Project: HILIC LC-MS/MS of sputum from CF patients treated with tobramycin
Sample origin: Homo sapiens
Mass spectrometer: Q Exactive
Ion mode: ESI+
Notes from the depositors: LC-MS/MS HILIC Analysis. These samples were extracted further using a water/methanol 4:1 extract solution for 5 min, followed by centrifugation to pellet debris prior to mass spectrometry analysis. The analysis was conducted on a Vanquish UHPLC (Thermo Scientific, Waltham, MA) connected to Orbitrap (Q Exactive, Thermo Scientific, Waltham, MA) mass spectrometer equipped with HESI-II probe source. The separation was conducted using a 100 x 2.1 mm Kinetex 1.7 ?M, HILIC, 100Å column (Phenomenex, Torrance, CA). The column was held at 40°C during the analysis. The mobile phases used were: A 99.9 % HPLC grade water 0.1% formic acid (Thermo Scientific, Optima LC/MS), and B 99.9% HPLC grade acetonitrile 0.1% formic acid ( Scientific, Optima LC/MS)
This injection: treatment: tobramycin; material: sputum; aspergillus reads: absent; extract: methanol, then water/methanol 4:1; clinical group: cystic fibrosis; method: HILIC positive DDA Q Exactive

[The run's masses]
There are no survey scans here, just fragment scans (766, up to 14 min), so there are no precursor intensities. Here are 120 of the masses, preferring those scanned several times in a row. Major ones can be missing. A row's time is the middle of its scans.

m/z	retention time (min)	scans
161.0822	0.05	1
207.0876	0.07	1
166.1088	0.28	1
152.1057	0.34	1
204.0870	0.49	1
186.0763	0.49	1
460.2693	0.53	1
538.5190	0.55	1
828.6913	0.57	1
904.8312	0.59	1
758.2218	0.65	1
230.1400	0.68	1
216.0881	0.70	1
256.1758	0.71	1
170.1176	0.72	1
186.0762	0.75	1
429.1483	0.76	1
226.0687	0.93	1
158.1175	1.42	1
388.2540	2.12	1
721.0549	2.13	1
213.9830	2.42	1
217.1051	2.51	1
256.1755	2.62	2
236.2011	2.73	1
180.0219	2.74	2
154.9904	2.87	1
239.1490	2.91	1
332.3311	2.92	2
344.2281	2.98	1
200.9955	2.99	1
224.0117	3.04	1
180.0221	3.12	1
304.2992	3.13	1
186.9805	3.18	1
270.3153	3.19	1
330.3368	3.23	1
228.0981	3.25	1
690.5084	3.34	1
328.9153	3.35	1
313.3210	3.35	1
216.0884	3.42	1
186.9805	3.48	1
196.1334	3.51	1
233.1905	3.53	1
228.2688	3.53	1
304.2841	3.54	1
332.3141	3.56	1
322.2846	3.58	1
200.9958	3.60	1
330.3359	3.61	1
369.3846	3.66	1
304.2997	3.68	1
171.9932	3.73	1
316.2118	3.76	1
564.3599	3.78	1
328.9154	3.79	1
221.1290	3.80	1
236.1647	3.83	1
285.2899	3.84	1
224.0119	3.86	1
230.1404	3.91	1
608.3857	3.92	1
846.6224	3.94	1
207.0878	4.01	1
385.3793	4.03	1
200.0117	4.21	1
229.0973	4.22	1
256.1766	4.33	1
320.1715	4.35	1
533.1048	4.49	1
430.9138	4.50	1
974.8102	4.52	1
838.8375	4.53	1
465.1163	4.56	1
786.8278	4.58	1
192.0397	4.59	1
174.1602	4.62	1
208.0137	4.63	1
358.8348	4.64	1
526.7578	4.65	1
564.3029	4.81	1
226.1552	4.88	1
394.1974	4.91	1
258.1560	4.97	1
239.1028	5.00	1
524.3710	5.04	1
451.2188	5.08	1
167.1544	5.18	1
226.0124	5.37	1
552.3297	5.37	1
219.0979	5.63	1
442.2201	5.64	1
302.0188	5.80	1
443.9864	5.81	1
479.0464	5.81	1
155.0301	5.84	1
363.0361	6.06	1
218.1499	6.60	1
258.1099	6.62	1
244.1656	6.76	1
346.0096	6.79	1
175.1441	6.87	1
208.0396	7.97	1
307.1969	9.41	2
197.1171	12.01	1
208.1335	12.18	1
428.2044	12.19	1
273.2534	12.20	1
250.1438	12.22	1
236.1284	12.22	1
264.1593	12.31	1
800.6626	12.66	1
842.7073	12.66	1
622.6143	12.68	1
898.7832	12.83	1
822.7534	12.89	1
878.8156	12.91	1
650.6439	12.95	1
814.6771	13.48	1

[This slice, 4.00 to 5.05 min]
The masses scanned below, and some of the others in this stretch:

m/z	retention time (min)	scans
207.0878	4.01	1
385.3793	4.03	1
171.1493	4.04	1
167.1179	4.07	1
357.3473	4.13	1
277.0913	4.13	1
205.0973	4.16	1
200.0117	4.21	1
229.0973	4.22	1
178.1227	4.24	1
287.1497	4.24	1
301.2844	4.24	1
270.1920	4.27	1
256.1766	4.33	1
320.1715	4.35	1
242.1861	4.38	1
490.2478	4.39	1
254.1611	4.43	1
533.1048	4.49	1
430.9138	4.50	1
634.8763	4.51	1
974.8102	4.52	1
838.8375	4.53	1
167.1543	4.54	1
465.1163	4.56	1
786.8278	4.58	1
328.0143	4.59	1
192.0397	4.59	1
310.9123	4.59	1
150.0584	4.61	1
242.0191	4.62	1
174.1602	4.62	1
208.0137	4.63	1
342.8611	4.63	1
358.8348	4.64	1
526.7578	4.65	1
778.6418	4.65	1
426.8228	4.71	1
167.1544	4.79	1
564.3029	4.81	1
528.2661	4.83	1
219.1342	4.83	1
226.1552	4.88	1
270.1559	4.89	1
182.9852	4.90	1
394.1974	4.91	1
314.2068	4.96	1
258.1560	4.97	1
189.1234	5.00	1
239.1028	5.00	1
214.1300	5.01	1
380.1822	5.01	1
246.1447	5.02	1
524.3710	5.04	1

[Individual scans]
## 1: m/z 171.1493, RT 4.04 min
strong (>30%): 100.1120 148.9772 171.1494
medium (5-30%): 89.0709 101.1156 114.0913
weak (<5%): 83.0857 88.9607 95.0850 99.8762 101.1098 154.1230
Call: Likely formula C9H18N2O ([M+H]+, ion C9H19N2O+). Estimated probability 0.87.
Fragment ions: m/z 89.0709 C3H9N2O+ (loss of C6H10) | m/z 100.1120 C6H14N+ (loss of C3H5NO) | m/z 114.0913 C6H12NO+ (loss of C3H7N) | m/z 154.1230 C9H16NO+ (loss of NH3) | m/z 171.1494 C9H19N2O+ (precursor)
Ranked candidates for C9H18N2O [M+H]+: 2-amino-N-cyclohexylpropanamide, CC(N)C(=O)NC1CCCCC1 12% | 1-Cyclohexyl-3-ethylurea, CCNC(=O)NC1CCCCC1 11% | not listed 77%

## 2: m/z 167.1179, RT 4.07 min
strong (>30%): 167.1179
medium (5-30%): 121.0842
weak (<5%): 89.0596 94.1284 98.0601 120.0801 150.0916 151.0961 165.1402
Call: Ion formula probably C9H15N2O+.

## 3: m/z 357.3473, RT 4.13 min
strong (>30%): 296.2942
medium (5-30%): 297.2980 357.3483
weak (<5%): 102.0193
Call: Likely formula C21H44N2O2 ([M+H]+, ion C21H45N2O2+). Estimated probability 0.73.
Fragment ions: m/z 296.2942 C19H38NO+ (loss of C2H7NO) | m/z 357.3483 C21H45N2O2+ (precursor)

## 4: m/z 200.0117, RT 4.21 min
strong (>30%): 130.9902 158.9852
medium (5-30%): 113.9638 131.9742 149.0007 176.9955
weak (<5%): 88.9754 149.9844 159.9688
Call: Reads as iron adduct ion (FeC5H10N3O2+). Estimated probability 0.93.

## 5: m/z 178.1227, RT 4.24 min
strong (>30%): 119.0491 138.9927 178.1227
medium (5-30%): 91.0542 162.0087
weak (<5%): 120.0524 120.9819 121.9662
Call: Ion formula probably C11H16NO+.

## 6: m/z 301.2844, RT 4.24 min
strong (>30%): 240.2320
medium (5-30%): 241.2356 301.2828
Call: Likely formula C17H36N2O2 ([M+H]+, ion C17H37N2O2+). Estimated probability 0.70.
Fragment ions: m/z 240.2320 C15H30NO+ (loss of C2H7NO) | m/z 301.2828 C17H37N2O2+ (precursor)
Ranked candidates for C17H36N2O2 [M+H]+: lauramidopropyl dimethylamine oxide, CCCCCCCCCCCC(=O)NCCC[N+](C)(C)[O-] 42% | N-[2-(2-hydroxyethylamino)ethyl]tridecanamide, CCCCCCCCCCCCC(=O)NCCNCCO 8% | N-[3-(2-hydroxyethylamino)propyl]dodecanamide, CCCCCCCCCCCC(=O)NCCCNCCO 7% | not listed 43%

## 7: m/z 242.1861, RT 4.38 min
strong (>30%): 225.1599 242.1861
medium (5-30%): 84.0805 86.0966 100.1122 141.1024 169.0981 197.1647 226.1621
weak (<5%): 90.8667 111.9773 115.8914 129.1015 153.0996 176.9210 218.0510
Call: Likely formula C12H23N3O2 ([M+H]+, ion C12H24N3O2+). Estimated probability 0.72.
Fragment ions: m/z 84.0805 C5H10N+ | m/z 86.0966 C5H12N+ | m/z 100.1122 C6H14N+ | m/z 129.1015 C6H13N2O+ | m/z 141.1024 C7H13N2O+ | m/z 169.0981 C8H13N2O2+ (loss of C4H11N) | m/z 197.1647 C11H21N2O+ (loss of CH3NO) | m/z 225.1599 C12H21N2O2+ (loss of NH3) | m/z 242.1861 C12H24N3O2+ (precursor)
Ranked candidates for C12H23N3O2 [M+H]+: 3-(4-aminobutyl)-6-(2-methylpropyl)piperazine-2,5-dione, CC(C)CC1NC(=O)C(CCCCN)NC1=O 40% | 3-(4-aminobutyl)-6-[(2S)-butan-2-yl]piperazine-2,5-dione, CCC(C)C1NC(=O)C(CCCCN)NC1=O (in silico) 10% | not listed 50%

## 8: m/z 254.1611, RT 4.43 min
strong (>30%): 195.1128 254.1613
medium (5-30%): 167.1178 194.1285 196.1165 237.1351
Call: Tentatively Verpacamide A, NC(N)=NCCCC1NC(=O)C2CCCN2C1=O or a related isomer (C11H19N5O2, [M+H]+). Estimated probability 0.59.
Fragment ions: m/z 167.1178 C9H15N2O+ (loss of C2H5N3O) | m/z 194.1285 C10H16N3O+ (loss of CH4N2O) | m/z 195.1128 C10H15N2O2+ (loss of CH5N3) | m/z 237.1351 C11H17N4O2+ (loss of NH3) | m/z 254.1613 C11H20N5O2+ (precursor)

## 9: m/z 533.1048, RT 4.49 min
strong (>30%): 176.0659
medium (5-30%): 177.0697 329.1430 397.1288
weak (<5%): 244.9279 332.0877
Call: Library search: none. Ranked ion formulas (unconfirmed): C15H27N4O13P2+ 0.31.

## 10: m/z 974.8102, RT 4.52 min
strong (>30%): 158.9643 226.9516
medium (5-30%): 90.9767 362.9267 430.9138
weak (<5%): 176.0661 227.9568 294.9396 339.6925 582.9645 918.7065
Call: Likely salt cluster ion. Estimated probability 0.88.

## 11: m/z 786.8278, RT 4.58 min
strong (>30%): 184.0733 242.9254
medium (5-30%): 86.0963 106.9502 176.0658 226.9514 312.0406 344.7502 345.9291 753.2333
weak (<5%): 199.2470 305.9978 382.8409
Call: Reads as salt cluster ion (C11H7O18F6Na9K+). This scan alone may not settle the call. Estimated probability 0.89.

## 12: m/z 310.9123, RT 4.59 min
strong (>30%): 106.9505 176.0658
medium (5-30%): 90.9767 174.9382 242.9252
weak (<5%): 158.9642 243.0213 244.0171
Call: Likely inorganic or metal-containing ion. Estimated probability 0.80.

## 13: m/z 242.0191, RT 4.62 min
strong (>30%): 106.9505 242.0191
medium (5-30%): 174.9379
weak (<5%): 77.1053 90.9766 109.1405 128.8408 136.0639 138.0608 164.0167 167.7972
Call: Likely inorganic or metal-containing ion. Estimated probability 0.65.

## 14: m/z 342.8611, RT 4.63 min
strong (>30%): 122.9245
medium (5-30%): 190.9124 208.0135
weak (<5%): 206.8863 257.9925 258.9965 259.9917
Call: Likely inorganic or metal-containing ion. Estimated probability 0.80.

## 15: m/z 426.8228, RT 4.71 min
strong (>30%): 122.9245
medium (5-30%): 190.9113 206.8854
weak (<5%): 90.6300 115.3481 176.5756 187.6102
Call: Likely inorganic or metal-containing ion. Estimated probability 0.80.

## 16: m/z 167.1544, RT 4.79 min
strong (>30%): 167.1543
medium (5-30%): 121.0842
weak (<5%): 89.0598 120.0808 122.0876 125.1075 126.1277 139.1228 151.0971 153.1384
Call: Ion formula probably C10H19N2+.

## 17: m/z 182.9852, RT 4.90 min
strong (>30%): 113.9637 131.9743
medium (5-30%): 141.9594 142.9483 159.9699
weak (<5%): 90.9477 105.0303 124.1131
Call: Likely inorganic or metal-containing ion. Estimated probability 0.80.

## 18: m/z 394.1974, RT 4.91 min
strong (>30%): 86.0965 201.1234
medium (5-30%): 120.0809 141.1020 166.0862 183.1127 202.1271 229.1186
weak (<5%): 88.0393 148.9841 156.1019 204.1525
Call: Tentatively Asp-Ile-Phe, CCC(C)C(NC(=O)C(N)CC(=O)O)C(=O)NC(Cc1ccccc1)C(=O)O or a related isomer (C19H27N3O6, [M+H]+). Estimated probability 0.52. Likely class: Polypeptides.
Fragment ions: m/z 86.0965 C5H12N+ | m/z 120.0809 C8H10N+ | m/z 141.1020 C7H13N2O+ | m/z 156.1019 C8H14NO2+ | m/z 166.0862 C9H12NO2+ | m/z 183.1127 C9H15N2O2+ | m/z 201.1234 C9H17N2O3+ | m/z 229.1186 C10H17N2O4+

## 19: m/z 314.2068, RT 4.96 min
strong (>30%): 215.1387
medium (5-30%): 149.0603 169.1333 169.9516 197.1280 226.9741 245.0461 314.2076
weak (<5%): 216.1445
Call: Tentatively Val-Pro-Val, CC(C)C(N)C(=O)N1CCCC1C(=O)NC(C(=O)O)C(C)C or a related isomer (C15H27N3O4, [M+H]+). Estimated probability 0.68.
Fragment ions: m/z 149.0603 C9H9O2+ | m/z 169.1333 C9H17N2O+ | m/z 197.1280 C10H17N2O2+ | m/z 215.1387 C10H19N2O3+ (loss of C5H9NO) | m/z 314.2076 C15H28N3O4+ (precursor)

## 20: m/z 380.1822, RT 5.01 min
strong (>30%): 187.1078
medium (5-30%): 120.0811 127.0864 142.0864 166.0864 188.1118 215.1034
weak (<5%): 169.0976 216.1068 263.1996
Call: [M+H]+ of C18H25N3O6; probably Asp-Val-Phe, CC(C)C(NC(=O)C(N)CC(=O)O)C(=O)NC(Cc1ccccc1)C(=O)O or a near isomer. Estimated probability 0.71. Likely class: Polypeptides.
Fragment ions: m/z 120.0811 C8H10N+ | m/z 127.0864 C6H11N2O+ | m/z 142.0864 C7H12NO2+ | m/z 166.0864 C9H12NO2+ | m/z 187.1078 C8H15N2O3+ | m/z 215.1034 C9H15N2O4+

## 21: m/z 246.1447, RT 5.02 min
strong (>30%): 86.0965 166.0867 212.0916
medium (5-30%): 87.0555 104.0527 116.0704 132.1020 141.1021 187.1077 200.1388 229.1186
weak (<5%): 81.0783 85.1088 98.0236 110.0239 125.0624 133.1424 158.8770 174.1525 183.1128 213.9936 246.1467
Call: Likely formula C10H19N3O4 ([M+H]+, ion C10H20N3O4+). Estimated probability 0.94.
Fragment ions: m/z 86.0965 C5H12N+ | m/z 87.0555 C3H7N2O+ | m/z 98.0236 C4H4NO2+ | m/z 116.0704 C5H10NO2+ | m/z 132.1020 C6H14NO2+ | m/z 141.1021 C7H13N2O+ | m/z 166.0867 C9H12NO2+ | m/z 183.1128 C9H15N2O2+ (loss of CH5NO2) | m/z 187.1077 C8H15N2O3+ (loss of C2H5NO) | m/z 200.1388 C9H18N3O2+ (loss of CH2O2) | m/z 229.1186 C10H17N2O4+ (loss of NH3) | m/z 246.1467 C10H20N3O4+ (precursor)
Ranked candidates for C10H19N3O4 [M+H]+: Asn-Leu, CC(C)CC(NC(=O)C(N)CC(N)=O)C(=O)O 17% | Asparaginyl-Isoleucine, CCC(C)C(NC(=O)C(N)CC(N)=O)C(=O)O 9% | not listed 74%

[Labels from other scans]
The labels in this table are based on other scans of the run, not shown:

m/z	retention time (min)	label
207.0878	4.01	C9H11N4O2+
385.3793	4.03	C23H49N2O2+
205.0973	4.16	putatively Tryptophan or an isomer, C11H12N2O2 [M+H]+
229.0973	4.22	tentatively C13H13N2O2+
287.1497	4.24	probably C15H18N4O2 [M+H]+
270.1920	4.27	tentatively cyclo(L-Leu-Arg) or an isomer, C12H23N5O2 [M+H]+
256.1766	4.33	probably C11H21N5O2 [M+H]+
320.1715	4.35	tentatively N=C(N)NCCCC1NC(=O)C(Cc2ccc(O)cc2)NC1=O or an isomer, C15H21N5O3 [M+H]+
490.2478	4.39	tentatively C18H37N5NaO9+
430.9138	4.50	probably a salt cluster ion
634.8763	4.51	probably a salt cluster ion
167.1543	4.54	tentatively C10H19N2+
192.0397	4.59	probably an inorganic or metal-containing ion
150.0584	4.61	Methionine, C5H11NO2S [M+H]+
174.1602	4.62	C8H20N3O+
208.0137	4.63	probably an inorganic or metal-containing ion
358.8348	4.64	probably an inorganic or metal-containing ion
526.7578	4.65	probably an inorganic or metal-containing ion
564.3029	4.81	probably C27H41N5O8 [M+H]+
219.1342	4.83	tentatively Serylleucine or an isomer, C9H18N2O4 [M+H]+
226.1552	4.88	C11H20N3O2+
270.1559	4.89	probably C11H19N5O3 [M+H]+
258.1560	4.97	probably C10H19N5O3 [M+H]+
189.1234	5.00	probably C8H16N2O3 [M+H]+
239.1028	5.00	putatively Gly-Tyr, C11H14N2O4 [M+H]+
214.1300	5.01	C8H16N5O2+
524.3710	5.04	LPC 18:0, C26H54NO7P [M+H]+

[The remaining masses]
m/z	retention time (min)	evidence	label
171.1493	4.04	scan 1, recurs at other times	probably C9H18N2O [M+H]+ (perhaps background, or a peak's tail)
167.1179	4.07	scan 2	tentatively C9H15N2O+
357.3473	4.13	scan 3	probably C21H44N2O2 [M+H]+
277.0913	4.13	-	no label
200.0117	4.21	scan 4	probably an iron adduct ion
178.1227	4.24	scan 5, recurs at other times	tentatively C11H16NO+ (perhaps background, or a peak's tail)
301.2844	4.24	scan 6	probably C17H36N2O2 [M+H]+
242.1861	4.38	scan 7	probably C12H23N3O2 [M+H]+
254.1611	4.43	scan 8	tentatively Verpacamide A or an isomer, C11H19N5O2 [M+H]+
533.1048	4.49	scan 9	no label
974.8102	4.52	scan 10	probably a salt cluster ion
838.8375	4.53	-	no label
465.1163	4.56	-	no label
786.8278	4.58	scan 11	probably a salt cluster ion
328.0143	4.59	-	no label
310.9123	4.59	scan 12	probably an inorganic or metal-containing ion
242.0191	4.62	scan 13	probably an inorganic or metal-containing ion
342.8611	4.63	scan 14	probably an inorganic or metal-containing ion
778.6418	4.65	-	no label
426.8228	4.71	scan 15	probably an inorganic or metal-containing ion
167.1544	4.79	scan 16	tentatively C10H19N2+
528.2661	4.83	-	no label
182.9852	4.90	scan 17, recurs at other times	probably an inorganic or metal-containing ion (perhaps background, or a peak's tail)
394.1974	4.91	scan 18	tentatively Asp-Ile-Phe or an isomer, C19H27N3O6 [M+H]+
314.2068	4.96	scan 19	tentatively Val-Pro-Val or an isomer, C15H27N3O4 [M+H]+
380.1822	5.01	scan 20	likely Asp-Val-Phe or an isomer, C18H25N3O6 [M+H]+
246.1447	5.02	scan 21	probably C10H19N3O4 [M+H]+